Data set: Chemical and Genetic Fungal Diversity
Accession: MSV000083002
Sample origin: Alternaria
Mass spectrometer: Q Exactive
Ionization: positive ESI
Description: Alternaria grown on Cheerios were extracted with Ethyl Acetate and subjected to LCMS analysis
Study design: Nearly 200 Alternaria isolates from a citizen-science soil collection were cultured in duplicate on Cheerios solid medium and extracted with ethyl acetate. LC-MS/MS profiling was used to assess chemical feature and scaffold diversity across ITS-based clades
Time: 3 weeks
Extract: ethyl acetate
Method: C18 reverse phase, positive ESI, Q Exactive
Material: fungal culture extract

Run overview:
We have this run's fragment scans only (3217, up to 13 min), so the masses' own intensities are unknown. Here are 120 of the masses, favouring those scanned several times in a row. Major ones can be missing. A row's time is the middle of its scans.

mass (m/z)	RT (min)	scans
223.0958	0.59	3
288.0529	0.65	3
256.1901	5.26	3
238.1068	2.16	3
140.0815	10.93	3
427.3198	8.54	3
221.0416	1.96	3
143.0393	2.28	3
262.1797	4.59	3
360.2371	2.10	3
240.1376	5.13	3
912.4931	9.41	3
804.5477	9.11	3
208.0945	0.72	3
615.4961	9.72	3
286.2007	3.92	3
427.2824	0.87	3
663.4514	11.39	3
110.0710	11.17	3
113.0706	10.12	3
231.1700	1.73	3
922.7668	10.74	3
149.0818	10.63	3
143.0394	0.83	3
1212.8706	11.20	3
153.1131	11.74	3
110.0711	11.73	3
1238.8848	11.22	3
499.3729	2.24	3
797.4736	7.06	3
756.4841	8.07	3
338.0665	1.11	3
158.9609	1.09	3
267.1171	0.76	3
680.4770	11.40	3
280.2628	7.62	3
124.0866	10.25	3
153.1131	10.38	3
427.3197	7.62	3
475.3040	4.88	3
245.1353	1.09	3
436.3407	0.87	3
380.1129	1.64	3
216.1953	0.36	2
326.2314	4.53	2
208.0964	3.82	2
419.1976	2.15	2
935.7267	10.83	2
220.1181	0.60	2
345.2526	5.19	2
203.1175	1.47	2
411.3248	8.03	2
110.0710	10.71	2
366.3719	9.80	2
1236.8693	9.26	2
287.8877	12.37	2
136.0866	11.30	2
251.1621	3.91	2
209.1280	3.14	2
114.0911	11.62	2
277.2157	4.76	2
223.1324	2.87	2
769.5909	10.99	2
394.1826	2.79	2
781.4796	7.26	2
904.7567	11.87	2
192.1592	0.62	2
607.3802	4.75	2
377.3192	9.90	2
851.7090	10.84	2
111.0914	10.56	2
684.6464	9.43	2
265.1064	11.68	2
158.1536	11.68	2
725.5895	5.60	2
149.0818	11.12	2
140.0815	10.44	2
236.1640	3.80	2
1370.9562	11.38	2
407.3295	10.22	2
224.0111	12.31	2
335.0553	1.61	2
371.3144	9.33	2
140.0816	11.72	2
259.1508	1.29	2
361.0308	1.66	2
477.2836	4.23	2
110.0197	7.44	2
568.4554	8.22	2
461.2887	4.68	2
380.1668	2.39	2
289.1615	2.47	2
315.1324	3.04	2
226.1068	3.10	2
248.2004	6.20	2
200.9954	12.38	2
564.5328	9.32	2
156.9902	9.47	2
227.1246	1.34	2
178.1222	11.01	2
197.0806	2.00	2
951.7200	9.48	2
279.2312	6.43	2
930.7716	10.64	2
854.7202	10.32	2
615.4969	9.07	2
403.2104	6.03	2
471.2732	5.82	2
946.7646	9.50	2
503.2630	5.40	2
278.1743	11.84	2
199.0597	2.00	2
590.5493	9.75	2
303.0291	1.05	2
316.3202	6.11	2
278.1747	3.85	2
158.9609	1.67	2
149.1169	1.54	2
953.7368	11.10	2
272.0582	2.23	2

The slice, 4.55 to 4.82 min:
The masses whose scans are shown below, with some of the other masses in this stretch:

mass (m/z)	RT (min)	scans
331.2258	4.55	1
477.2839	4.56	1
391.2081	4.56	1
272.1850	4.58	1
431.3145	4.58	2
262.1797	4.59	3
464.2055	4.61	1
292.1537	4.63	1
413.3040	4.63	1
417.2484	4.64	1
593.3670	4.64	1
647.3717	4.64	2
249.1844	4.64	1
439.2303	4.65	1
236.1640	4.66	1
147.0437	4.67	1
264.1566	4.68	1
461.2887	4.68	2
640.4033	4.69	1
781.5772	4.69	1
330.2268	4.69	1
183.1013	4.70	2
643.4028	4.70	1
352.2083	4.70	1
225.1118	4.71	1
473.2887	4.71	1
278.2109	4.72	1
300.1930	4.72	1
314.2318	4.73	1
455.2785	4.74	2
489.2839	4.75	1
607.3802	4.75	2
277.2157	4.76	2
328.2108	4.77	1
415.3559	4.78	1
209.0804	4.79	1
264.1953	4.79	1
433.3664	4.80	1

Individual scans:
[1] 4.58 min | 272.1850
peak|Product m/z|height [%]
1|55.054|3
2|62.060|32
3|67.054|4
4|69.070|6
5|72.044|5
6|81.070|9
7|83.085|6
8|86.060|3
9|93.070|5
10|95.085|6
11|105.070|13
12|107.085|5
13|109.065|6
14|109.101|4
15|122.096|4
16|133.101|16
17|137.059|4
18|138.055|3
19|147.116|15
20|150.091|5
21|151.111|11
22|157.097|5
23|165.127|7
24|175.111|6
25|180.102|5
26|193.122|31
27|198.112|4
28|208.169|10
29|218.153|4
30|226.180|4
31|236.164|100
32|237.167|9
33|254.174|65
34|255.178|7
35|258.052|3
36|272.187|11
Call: A weak lead: NAE 12:2;O2, C14H25NO4, [M+H]+. Estimated probability 0.52.
Fragment ions:
272.187 = precursor
254.174 = C14H24NO3+ (H2O lost)
236.164 = C14H22NO2+ (2 H2O lost)
226.180 = C13H24NO2+ (CH2O2 lost)
218.153 = C14H20NO+ (3 H2O lost)
208.169 = C13H22NO+ (CH2O2 + H2O lost)
193.122 = C12H17O2+
175.111 = C12H15O+
165.127 = C11H17O+
151.111 = C10H15O+
147.116 = C11H15+
137.059 = C8H9O2+
133.101 = C10H13+
109.065 = C7H9O+
107.085 = C8H11+
105.070 = C8H9+
95.085 = C7H11+
93.070 = C7H9+
83.085 = C6H11+
81.070 = C6H9+
72.044 = C3H6NO+
69.070 = C5H9+
67.054 = C5H7+
62.060 = C2H8NO+

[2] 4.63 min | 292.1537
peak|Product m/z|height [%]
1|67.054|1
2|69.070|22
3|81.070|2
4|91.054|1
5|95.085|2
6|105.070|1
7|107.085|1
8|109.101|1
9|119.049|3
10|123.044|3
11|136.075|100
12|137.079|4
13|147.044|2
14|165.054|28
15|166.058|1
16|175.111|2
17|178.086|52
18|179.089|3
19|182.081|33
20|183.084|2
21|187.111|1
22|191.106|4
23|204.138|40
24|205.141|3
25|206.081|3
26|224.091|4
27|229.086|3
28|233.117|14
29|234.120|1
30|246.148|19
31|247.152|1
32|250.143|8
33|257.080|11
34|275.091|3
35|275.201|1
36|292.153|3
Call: C16H22NO4+; most likely C16H21NO4 as [M+H]+. No structure assigned. Estimated probability 0.94. Likely class: Carboxylic acids and derivatives.
Possible structures for C16H21NO4 [M+H]+ (probability):
Tyrosine, N-acetyl-O-(3-methyl-2-butenyl)-, CC(=O)NC(Cc1ccc(OCC=C(C)C)cc1)C(=O)O (0.45)
CCCCC=CC(=O)NC(Cc1ccc(O)cc1)C(=O)O (in silico) (0.05)
other (0.50)
Fragment ions:
292.153 = precursor
250.143 = C14H20NO3+ (C2H2O lost)
246.148 = C15H20NO2+ (CH2O2 lost)
233.117 = C14H17O3+ (C2H5NO lost)
224.091 = C11H14NO4+ (C5H8 lost)
204.138 = C13H18NO+ (C3H4O3 lost)
182.081 = C9H12NO3+
178.086 = C10H12NO2+
165.054 = C9H9O3+
136.075 = C8H10NO+
69.070 = C5H9+

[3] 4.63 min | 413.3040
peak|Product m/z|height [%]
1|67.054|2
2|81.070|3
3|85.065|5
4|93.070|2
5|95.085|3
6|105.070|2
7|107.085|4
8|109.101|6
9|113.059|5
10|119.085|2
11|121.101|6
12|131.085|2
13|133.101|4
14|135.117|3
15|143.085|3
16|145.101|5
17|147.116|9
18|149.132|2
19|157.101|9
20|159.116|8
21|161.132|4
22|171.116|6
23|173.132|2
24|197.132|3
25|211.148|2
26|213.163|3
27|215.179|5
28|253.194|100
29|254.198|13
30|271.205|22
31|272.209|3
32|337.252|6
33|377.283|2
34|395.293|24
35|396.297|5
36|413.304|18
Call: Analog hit: diosgenin | CC1CCC2(OC1)OC1CC3C4CC=C5CC(O)CCC5(C)C4CCC3(C)C1C2C | [M+H-H2O]+ | delta +15.9949 | +O. Ion formula C27H41O3+. The link is tentative.
Fragment ions:
413.304 = precursor
395.293 = C27H39O2+ (H2O lost)
271.205 = C19H27O+
253.194 = C19H25+
215.179 = C16H23+
213.163 = C16H21+
211.148 = C16H19+
173.132 = C13H17+
171.116 = C13H15+
161.132 = C12H17+
159.116 = C12H15+
157.101 = C12H13+
149.132 = C11H17+
147.116 = C11H15+
145.101 = C11H13+
143.085 = C11H11+
135.117 = C10H15+
133.101 = C10H13+
131.085 = C10H11+
119.085 = C9H11+
109.101 = C8H13+
107.085 = C8H11+
105.070 = C8H9+
95.085 = C7H11+
93.070 = C7H9+
81.070 = C6H9+

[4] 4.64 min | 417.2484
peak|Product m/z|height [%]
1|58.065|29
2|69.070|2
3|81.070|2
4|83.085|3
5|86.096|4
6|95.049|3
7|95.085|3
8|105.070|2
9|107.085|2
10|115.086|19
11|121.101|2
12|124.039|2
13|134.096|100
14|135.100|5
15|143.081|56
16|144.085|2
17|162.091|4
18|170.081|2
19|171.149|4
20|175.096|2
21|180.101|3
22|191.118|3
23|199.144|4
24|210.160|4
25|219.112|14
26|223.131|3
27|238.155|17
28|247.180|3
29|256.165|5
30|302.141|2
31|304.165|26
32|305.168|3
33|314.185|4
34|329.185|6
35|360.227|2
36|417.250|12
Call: C22H33N4O4+; most likely C22H32N4O4 as [M+H]+. No structure assigned. Estimated probability 1.00. Likely class: Carboxylic acids and derivatives.
Possible structures for C22H32N4O4 [M+H]+ (probability):
CC(C)CC1N=C(O)C(C)N(C)C(=O)CN=C(O)C(Cc2ccccc2)N(C)C1=O (0.14)
CC(C)CC1NC(=O)C(Cc2ccccc2)N(C)C(=O)CNC(=O)C(C)N(C)C1=O (in silico) (0.03)
other (0.83)
Fragment ions:
417.250 = precursor
329.185 = C19H25N2O3+ (C3H8N2O lost)
314.185 = C18H24N3O2+
304.165 = C16H22N3O3+
256.165 = C12H22N3O3+
238.155 = C12H20N3O2+
219.112 = C12H15N2O2+
162.091 = C10H12NO+
143.081 = C6H11N2O2+
134.096 = C9H12N+
115.086 = C5H11N2O+
58.065 = C3H8N+

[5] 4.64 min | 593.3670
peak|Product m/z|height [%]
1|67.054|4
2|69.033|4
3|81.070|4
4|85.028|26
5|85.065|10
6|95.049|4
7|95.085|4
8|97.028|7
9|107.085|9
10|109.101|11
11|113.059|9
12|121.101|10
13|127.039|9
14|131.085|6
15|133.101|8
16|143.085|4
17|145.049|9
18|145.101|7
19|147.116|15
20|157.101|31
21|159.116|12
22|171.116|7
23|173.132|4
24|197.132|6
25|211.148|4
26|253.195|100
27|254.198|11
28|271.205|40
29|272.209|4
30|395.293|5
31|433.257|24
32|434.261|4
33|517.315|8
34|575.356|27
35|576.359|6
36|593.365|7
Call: The ion is C33H53O9+. Estimated probability 1.00. Likely class: Steroids and steroid derivatives.
Fragment ions:
593.365 = precursor
575.356 = C33H51O8+ (H2O lost)
517.315 = C30H45O7+ (C3H8O2 lost)
433.257 = C25H37O6+
395.293 = C27H39O2+
271.205 = C19H27O+
253.195 = C19H25+
197.132 = C15H17+
171.116 = C13H15+
159.116 = C12H15+
157.101 = C12H13+
147.116 = C11H15+
145.101 = C11H13+
145.049 = C6H9O4+
143.085 = C11H11+
133.101 = C10H13+
131.085 = C10H11+
127.039 = C6H7O3+
113.059 = C6H9O2+
109.101 = C8H13+
107.085 = C8H11+
97.028 = C5H5O2+
85.065 = C5H9O+
85.028 = C4H5O2+
81.070 = C6H9+
67.054 = C5H7+

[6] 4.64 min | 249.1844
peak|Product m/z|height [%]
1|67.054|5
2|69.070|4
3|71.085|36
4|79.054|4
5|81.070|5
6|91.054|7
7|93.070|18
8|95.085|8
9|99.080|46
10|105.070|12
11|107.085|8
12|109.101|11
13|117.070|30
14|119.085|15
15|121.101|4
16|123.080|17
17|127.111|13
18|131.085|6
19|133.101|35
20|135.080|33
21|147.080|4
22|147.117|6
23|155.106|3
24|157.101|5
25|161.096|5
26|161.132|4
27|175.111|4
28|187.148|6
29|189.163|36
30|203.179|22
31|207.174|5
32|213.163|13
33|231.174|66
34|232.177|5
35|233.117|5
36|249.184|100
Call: The ion is C16H25O2+. Estimated probability 1.00.
Fragment ions:
249.184 = precursor
231.174 = C16H23O+ (H2O lost)
213.163 = C16H21+ (2 H2O lost)
207.174 = C14H23O+ (C2H2O lost)
203.179 = C15H23+ (CH2O2 lost)
189.163 = C14H21+ (C2H4O2 lost)
187.148 = C14H19+ (C2H6O2 lost)
175.111 = C12H15O+ (C4H10O lost)
161.132 = C12H17+ (C4H8O2 lost)
161.096 = C11H13O+ (C5H12O lost)
155.106 = C9H15O2+ (C7H10 lost)
147.117 = C11H15+
147.080 = C10H11O+
135.080 = C9H11O+
133.101 = C10H13+
131.085 = C10H11+
127.111 = C8H15O+
123.080 = C8H11O+
119.085 = C9H11+
117.070 = C9H9+
109.101 = C8H13+
107.085 = C8H11+
105.070 = C8H9+
99.080 = C6H11O+
95.085 = C7H11+
93.070 = C7H9+
91.054 = C7H7+
81.070 = C6H9+
79.054 = C6H7+
71.085 = C5H11+
69.070 = C5H9+
67.054 = C5H7+

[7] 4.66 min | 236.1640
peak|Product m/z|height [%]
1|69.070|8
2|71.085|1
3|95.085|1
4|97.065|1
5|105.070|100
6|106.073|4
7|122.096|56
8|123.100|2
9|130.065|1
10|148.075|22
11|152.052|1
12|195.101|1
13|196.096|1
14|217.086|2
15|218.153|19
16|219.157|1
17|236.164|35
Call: Appears at about the same time as scan 1, and together they fit one molecule, C14H25NO4, as [M+H]+ there and [M+H-2H2O]+ here. That would make the ion C14H22NO2+.
Fragment ions:
236.164 = precursor
218.153 = C14H20NO+ (H2O lost)
148.075 = C9H10NO+ (C5H12O lost)
122.096 = C8H12N+
105.070 = C8H9+
69.070 = C5H9+

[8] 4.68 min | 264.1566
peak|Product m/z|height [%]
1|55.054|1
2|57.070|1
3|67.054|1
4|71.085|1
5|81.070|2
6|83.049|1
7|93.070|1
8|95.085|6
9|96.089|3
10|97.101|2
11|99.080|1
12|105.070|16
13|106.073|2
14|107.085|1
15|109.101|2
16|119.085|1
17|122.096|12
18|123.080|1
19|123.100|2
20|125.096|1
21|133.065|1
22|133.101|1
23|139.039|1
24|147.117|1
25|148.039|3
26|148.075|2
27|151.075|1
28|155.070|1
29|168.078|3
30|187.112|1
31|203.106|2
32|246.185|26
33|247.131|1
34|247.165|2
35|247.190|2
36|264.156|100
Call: Small ions: 122.096 C8H12N+, 109.101 C8H13+, 97.101 C7H13+, 95.085 C7H11+, 81.070 C6H9+.

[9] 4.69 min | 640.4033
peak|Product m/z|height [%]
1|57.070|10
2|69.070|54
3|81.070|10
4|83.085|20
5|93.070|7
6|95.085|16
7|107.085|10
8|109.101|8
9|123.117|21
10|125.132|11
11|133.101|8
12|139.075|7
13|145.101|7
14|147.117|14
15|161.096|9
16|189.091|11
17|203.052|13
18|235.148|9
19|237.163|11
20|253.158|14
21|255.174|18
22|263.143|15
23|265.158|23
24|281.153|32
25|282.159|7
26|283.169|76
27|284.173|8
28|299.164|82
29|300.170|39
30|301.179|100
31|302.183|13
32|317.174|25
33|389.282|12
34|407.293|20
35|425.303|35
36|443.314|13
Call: Small ions: 147.117 C11H15+, 145.101 C11H13+, 139.075 C8H11O2+, 133.101 C10H13+, 125.132 C9H17+, 123.117 C9H15+, 109.101 C8H13+, 107.085 C8H11+, 95.085 C7H11+, 93.070 C7H9+, 83.085 C6H11+, 81.070 C6H9+, 69.070 C5H9+, 57.070 C4H9+.

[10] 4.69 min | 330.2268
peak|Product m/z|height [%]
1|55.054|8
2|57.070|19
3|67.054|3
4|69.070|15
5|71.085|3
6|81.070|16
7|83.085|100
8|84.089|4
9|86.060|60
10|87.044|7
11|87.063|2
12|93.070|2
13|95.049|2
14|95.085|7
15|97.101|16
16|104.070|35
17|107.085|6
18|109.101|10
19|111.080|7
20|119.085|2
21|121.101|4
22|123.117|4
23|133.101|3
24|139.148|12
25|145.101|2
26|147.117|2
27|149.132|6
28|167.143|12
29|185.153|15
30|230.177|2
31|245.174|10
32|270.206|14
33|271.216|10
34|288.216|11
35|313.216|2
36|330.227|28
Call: C17H32NO5+; most likely C17H31NO5 as [M+H]+. No structure assigned. Estimated probability 0.96.
Fragment ions:
330.227 = precursor
288.216 = C15H30NO4+ (C2H2O lost)
270.206 = C15H28NO3+ (C2H4O2 lost)
245.174 = C13H25O4+ (C4H7NO lost)
185.153 = C11H21O2+
167.143 = C11H19O+
149.132 = C11H17+
139.148 = C10H19+
111.080 = C7H11O+
109.101 = C8H13+
107.085 = C8H11+
104.070 = C4H10NO2+
97.101 = C7H13+
95.085 = C7H11+
87.044 = C4H7O2+
86.060 = C4H8NO+
83.085 = C6H11+
81.070 = C6H9+
69.070 = C5H9+
57.070 = C4H9+
55.054 = C4H7+

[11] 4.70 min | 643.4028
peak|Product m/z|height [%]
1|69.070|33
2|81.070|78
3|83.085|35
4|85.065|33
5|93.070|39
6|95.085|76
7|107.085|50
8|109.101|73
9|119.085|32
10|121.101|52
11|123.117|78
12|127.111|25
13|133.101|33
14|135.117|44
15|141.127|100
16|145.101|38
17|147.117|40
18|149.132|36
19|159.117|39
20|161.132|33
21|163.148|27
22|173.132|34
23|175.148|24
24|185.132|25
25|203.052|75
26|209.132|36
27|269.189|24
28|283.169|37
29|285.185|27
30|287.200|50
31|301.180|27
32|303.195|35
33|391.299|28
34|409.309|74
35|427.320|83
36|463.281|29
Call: Small ions: 173.132 C13H17+, 163.148 C12H19+, 161.132 C12H17+, 159.117 C12H15+, 149.132 C11H17+, 147.117 C11H15+, 145.101 C11H13+, 141.127 C9H17O+, 135.117 C10H15+, 133.101 C10H13+, 127.111 C8H15O+, 123.117 C9H15+, 119.085 C9H11+, 109.101 C8H13+, 107.085 C8H11+, 95.085 C7H11+, 93.070 C7H9+, 85.065 C5H9O+, 83.085 C6H11+, 81.070 C6H9+, 69.070 C5H9+. Tentative formulas, best first: C33H56N4NaO7+, score 0.13.

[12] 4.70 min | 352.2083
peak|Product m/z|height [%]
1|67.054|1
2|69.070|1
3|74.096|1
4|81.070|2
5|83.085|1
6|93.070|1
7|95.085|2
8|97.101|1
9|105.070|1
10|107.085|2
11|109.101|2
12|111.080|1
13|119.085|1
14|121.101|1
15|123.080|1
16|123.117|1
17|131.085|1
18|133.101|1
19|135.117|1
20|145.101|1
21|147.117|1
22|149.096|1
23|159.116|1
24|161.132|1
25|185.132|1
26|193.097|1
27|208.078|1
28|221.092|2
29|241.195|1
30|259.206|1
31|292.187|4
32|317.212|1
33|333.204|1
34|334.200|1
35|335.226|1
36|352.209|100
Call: Appears at about the same time as scan 10, and together they fit one molecule, C17H31NO5, as [M+H]+ there and [M+Na]+ here. So this ion is probably C17H31NNaO5+.
Fragment ions:
352.209 = precursor
292.187 = C15H27NNaO3+ (C2H4O2 lost)
185.132 = C14H17+
161.132 = C12H17+
159.116 = C12H15+
149.096 = C10H13O+
147.117 = C11H15+
145.101 = C11H13+
135.117 = C10H15+
133.101 = C10H13+
131.085 = C10H11+
123.117 = C9H15+
123.080 = C8H11O+
119.085 = C9H11+
111.080 = C7H11O+
109.101 = C8H13+
107.085 = C8H11+
105.070 = C8H9+
97.101 = C7H13+
95.085 = C7H11+
93.070 = C7H9+
83.085 = C6H11+
81.070 = C6H9+
74.096 = C4H12N+
69.070 = C5H9+
67.054 = C5H7+

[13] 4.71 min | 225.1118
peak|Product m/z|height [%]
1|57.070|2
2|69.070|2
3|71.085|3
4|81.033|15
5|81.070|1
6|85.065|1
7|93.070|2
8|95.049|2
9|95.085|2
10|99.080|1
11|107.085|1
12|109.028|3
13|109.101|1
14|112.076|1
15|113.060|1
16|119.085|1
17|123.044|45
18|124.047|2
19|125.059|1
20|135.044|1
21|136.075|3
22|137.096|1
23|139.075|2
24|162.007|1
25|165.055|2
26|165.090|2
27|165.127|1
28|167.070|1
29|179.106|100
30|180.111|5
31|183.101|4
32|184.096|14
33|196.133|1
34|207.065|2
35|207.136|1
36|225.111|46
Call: C12H17O4+; most likely C12H16O4 as [M+H]+. No structure assigned. Estimated probability 0.96.
Fragment ions:
225.111 = precursor
183.101 = C10H15O3+ (C2H2O lost)
179.106 = C11H15O2+ (CH2O2 lost)
123.044 = C7H7O2+
81.033 = C5H5O+

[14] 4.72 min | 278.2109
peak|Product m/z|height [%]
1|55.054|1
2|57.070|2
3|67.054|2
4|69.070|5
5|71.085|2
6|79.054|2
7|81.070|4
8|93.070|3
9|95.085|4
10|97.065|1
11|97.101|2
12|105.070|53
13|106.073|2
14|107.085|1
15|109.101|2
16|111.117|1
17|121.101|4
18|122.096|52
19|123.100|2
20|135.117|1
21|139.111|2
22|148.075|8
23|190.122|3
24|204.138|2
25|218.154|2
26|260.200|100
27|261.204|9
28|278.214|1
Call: C17H28NO2+; most likely C17H27NO2 as [M+H]+. No structure assigned. Estimated probability 0.96. Likely class: Fatty Acyls.
Fragment ions:
278.214 = precursor
260.200 = C17H26NO+ (H2O lost)
148.075 = C9H10NO+
122.096 = C8H12N+
105.070 = C8H9+
95.085 = C7H11+
69.070 = C5H9+

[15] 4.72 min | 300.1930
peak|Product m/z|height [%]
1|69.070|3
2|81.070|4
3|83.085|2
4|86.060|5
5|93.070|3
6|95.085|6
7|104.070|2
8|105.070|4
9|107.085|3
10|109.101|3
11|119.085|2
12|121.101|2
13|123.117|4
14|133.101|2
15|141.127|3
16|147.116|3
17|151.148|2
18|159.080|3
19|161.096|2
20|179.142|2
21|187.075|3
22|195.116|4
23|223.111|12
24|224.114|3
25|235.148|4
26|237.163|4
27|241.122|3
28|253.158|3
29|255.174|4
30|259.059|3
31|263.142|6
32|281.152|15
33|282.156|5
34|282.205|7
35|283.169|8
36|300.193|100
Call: Appears at about the same time as scan 14, and the two masses fit one molecule, C17H27NO2, as [M+H]+ there and [M+Na]+ here. So this ion is probably C17H27NNaO2+.

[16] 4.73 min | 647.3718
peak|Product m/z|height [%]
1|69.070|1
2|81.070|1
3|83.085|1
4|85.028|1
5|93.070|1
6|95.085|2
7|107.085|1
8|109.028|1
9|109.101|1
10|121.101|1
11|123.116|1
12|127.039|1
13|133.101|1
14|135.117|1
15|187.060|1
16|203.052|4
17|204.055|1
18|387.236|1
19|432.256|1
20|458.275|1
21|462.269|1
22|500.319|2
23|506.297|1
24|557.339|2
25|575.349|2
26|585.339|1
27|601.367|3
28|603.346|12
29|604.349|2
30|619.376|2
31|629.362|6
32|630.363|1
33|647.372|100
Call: C30H52N6NaO8+; most likely C30H52N6O8 as [M+Na]+. No structure assigned. Estimated probability 0.93. Likely class: Carboxylic acids and derivatives.
Fragment ions:
647.372 = precursor
629.362 = C30H50N6NaO7+ (H2O lost)
619.376 = C29H52N6NaO7+ (CO lost)
603.346 = C28H48N6NaO7+ (C2H4O lost)
601.367 = C29H50N6NaO6+ (CH2O2 lost)
557.339 = C27H46N6NaO5+ (C3H6O3 lost)
462.269 = C23H36N5O5+
135.117 = C10H15+
133.101 = C10H13+
127.039 = C6H7O3+
123.116 = C9H15+
109.101 = C8H13+
109.028 = C6H5O2+
107.085 = C8H11+
95.085 = C7H11+
93.070 = C7H9+
85.028 = C4H5O2+
83.085 = C6H11+
81.070 = C6H9+
69.070 = C5H9+

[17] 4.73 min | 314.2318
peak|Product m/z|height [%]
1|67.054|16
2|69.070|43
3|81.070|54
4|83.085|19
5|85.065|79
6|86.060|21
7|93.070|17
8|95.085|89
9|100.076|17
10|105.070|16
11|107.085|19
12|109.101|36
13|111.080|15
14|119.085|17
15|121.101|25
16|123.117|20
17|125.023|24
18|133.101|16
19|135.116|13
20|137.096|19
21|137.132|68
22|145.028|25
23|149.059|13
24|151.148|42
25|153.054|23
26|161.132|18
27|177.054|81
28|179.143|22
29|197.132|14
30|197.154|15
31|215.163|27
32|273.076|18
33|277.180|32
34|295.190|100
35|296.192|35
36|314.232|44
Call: The ion is C17H32NO4+. Estimated probability 1.00.
Fragment ions:
314.232 = precursor
215.163 = C12H23O3+ (C5H9NO lost)
197.154 = C12H21O2+
197.132 = C15H17+
179.143 = C12H19O+
161.132 = C12H17+
153.054 = C8H9O3+
151.148 = C11H19+
149.059 = C9H9O2+
137.132 = C10H17+
137.096 = C9H13O+
135.116 = C10H15+
133.101 = C10H13+
125.023 = C6H5O3+
123.117 = C9H15+
119.085 = C9H11+
111.080 = C7H11O+
109.101 = C8H13+
107.085 = C8H11+
105.070 = C8H9+
100.076 = C5H10NO+
95.085 = C7H11+
93.070 = C7H9+
86.060 = C4H8NO+
85.065 = C5H9O+
83.085 = C6H11+
81.070 = C6H9+
69.070 = C5H9+
67.054 = C5H7+

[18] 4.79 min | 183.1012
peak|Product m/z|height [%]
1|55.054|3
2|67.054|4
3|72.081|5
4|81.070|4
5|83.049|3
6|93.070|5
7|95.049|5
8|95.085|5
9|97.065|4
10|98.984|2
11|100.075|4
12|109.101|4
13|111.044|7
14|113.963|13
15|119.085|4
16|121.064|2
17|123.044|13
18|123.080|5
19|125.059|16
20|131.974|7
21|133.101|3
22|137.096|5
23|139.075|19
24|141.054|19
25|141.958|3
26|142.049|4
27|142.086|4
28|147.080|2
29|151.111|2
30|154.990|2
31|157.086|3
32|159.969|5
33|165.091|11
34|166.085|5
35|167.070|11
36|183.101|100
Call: C10H15O3+; most likely C10H14O3 as [M+H]+. No structure assigned. Estimated probability 0.89.
Fragment ions:
183.101 = precursor
167.070 = C9H11O3+ (CH4 lost)
165.091 = C10H13O2+ (H2O lost)
157.086 = C8H13O3+ (C2H2 lost)
147.080 = C10H11O+ (2 H2O lost)
141.054 = C7H9O3+ (C3H6 lost)
139.075 = C8H11O2+ (C2H4O lost)
137.096 = C9H13O+ (CH2O2 lost)
125.059 = C7H9O2+ (C3H6O lost)
123.080 = C8H11O+ (C2H4O2 lost)
123.044 = C7H7O2+ (C3H8O lost)
121.064 = C8H9O+ (C2H6O2 lost)
119.085 = C9H11+ (CH2O2 + H2O lost)
111.044 = C6H7O2+ (C4H8O lost)
109.101 = C8H13+ (C2H2O3 lost)
97.065 = C6H9O+ (C4H6O2 lost)
95.085 = C7H11+ (C3H4O3 lost)
95.049 = C6H7O+ (C4H8O2 lost)
93.070 = C7H9+ (C3H6O3 lost)
83.049 = C5H7O+
81.070 = C6H9+
67.054 = C5H7+
55.054 = C4H7+

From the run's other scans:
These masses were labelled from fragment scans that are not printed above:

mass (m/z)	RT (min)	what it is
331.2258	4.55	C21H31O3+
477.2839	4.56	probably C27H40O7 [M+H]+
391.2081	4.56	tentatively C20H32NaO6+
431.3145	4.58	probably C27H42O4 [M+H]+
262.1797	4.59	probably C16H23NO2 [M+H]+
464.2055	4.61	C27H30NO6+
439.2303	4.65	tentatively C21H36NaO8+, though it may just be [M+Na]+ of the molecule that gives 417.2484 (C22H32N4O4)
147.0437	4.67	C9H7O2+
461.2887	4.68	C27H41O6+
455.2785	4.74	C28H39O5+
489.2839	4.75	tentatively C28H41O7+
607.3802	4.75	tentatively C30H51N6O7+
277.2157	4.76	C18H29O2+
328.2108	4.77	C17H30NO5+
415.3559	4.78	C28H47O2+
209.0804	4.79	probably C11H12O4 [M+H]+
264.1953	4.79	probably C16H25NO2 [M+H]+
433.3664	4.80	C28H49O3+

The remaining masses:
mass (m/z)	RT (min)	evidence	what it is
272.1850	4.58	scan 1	tentatively NAE 12:2;O2, C14H25NO4 [M+H]+
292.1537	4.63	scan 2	probably C16H21NO4 [M+H]+
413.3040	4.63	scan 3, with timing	probably [M+H-H2O]+ of the molecule that gives 431.3145 (C27H42O4)
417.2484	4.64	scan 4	probably C22H32N4O4 [M+H]+
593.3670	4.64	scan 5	C33H53O9+
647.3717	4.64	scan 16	probably C30H52N6O8 [M+Na]+
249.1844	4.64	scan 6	C16H25O2+
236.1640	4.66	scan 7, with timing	probably [M+H-2H2O]+ of the molecule that gives 272.1850 (tentatively NAE 12:2;O2)
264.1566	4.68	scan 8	unlabelled
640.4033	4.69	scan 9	unlabelled
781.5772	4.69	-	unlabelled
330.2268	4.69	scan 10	probably C17H31NO5 [M+H]+
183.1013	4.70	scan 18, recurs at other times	probably C10H14O3 [M+H]+ (perhaps background, or a peak's tail)
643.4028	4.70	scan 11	unlabelled
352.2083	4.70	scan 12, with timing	probably [M+Na]+ of the molecule that gives 330.2268 (C17H31NO5)
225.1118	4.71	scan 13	probably C12H16O4 [M+H]+
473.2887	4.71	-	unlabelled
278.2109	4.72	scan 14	probably C17H27NO2 [M+H]+
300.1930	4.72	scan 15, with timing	probably [M+Na]+ of the molecule that gives 278.2109 (C17H27NO2)
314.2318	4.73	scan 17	C17H32NO4+

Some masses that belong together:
- At 4.58 min, 2 masses probably come from one molecule, tentatively NAE 12:2;O2 (C14H25NO4): 272.1850 [M+H]+ and 236.1640 [M+H-2H2O]+.
- At 4.58 min, 2 masses probably come from one molecule, C27H42O4: 431.3145 [M+H]+ and 413.3040 [M+H-H2O]+.
- At 4.69 min, 2 masses probably come from one molecule, C17H31NO5: 330.2268 [M+H]+ and 352.2083 [M+Na]+.
- At 4.72 min, 2 masses probably come from one molecule, C17H27NO2: 278.2109 [M+H]+ and 300.1930 [M+Na]+.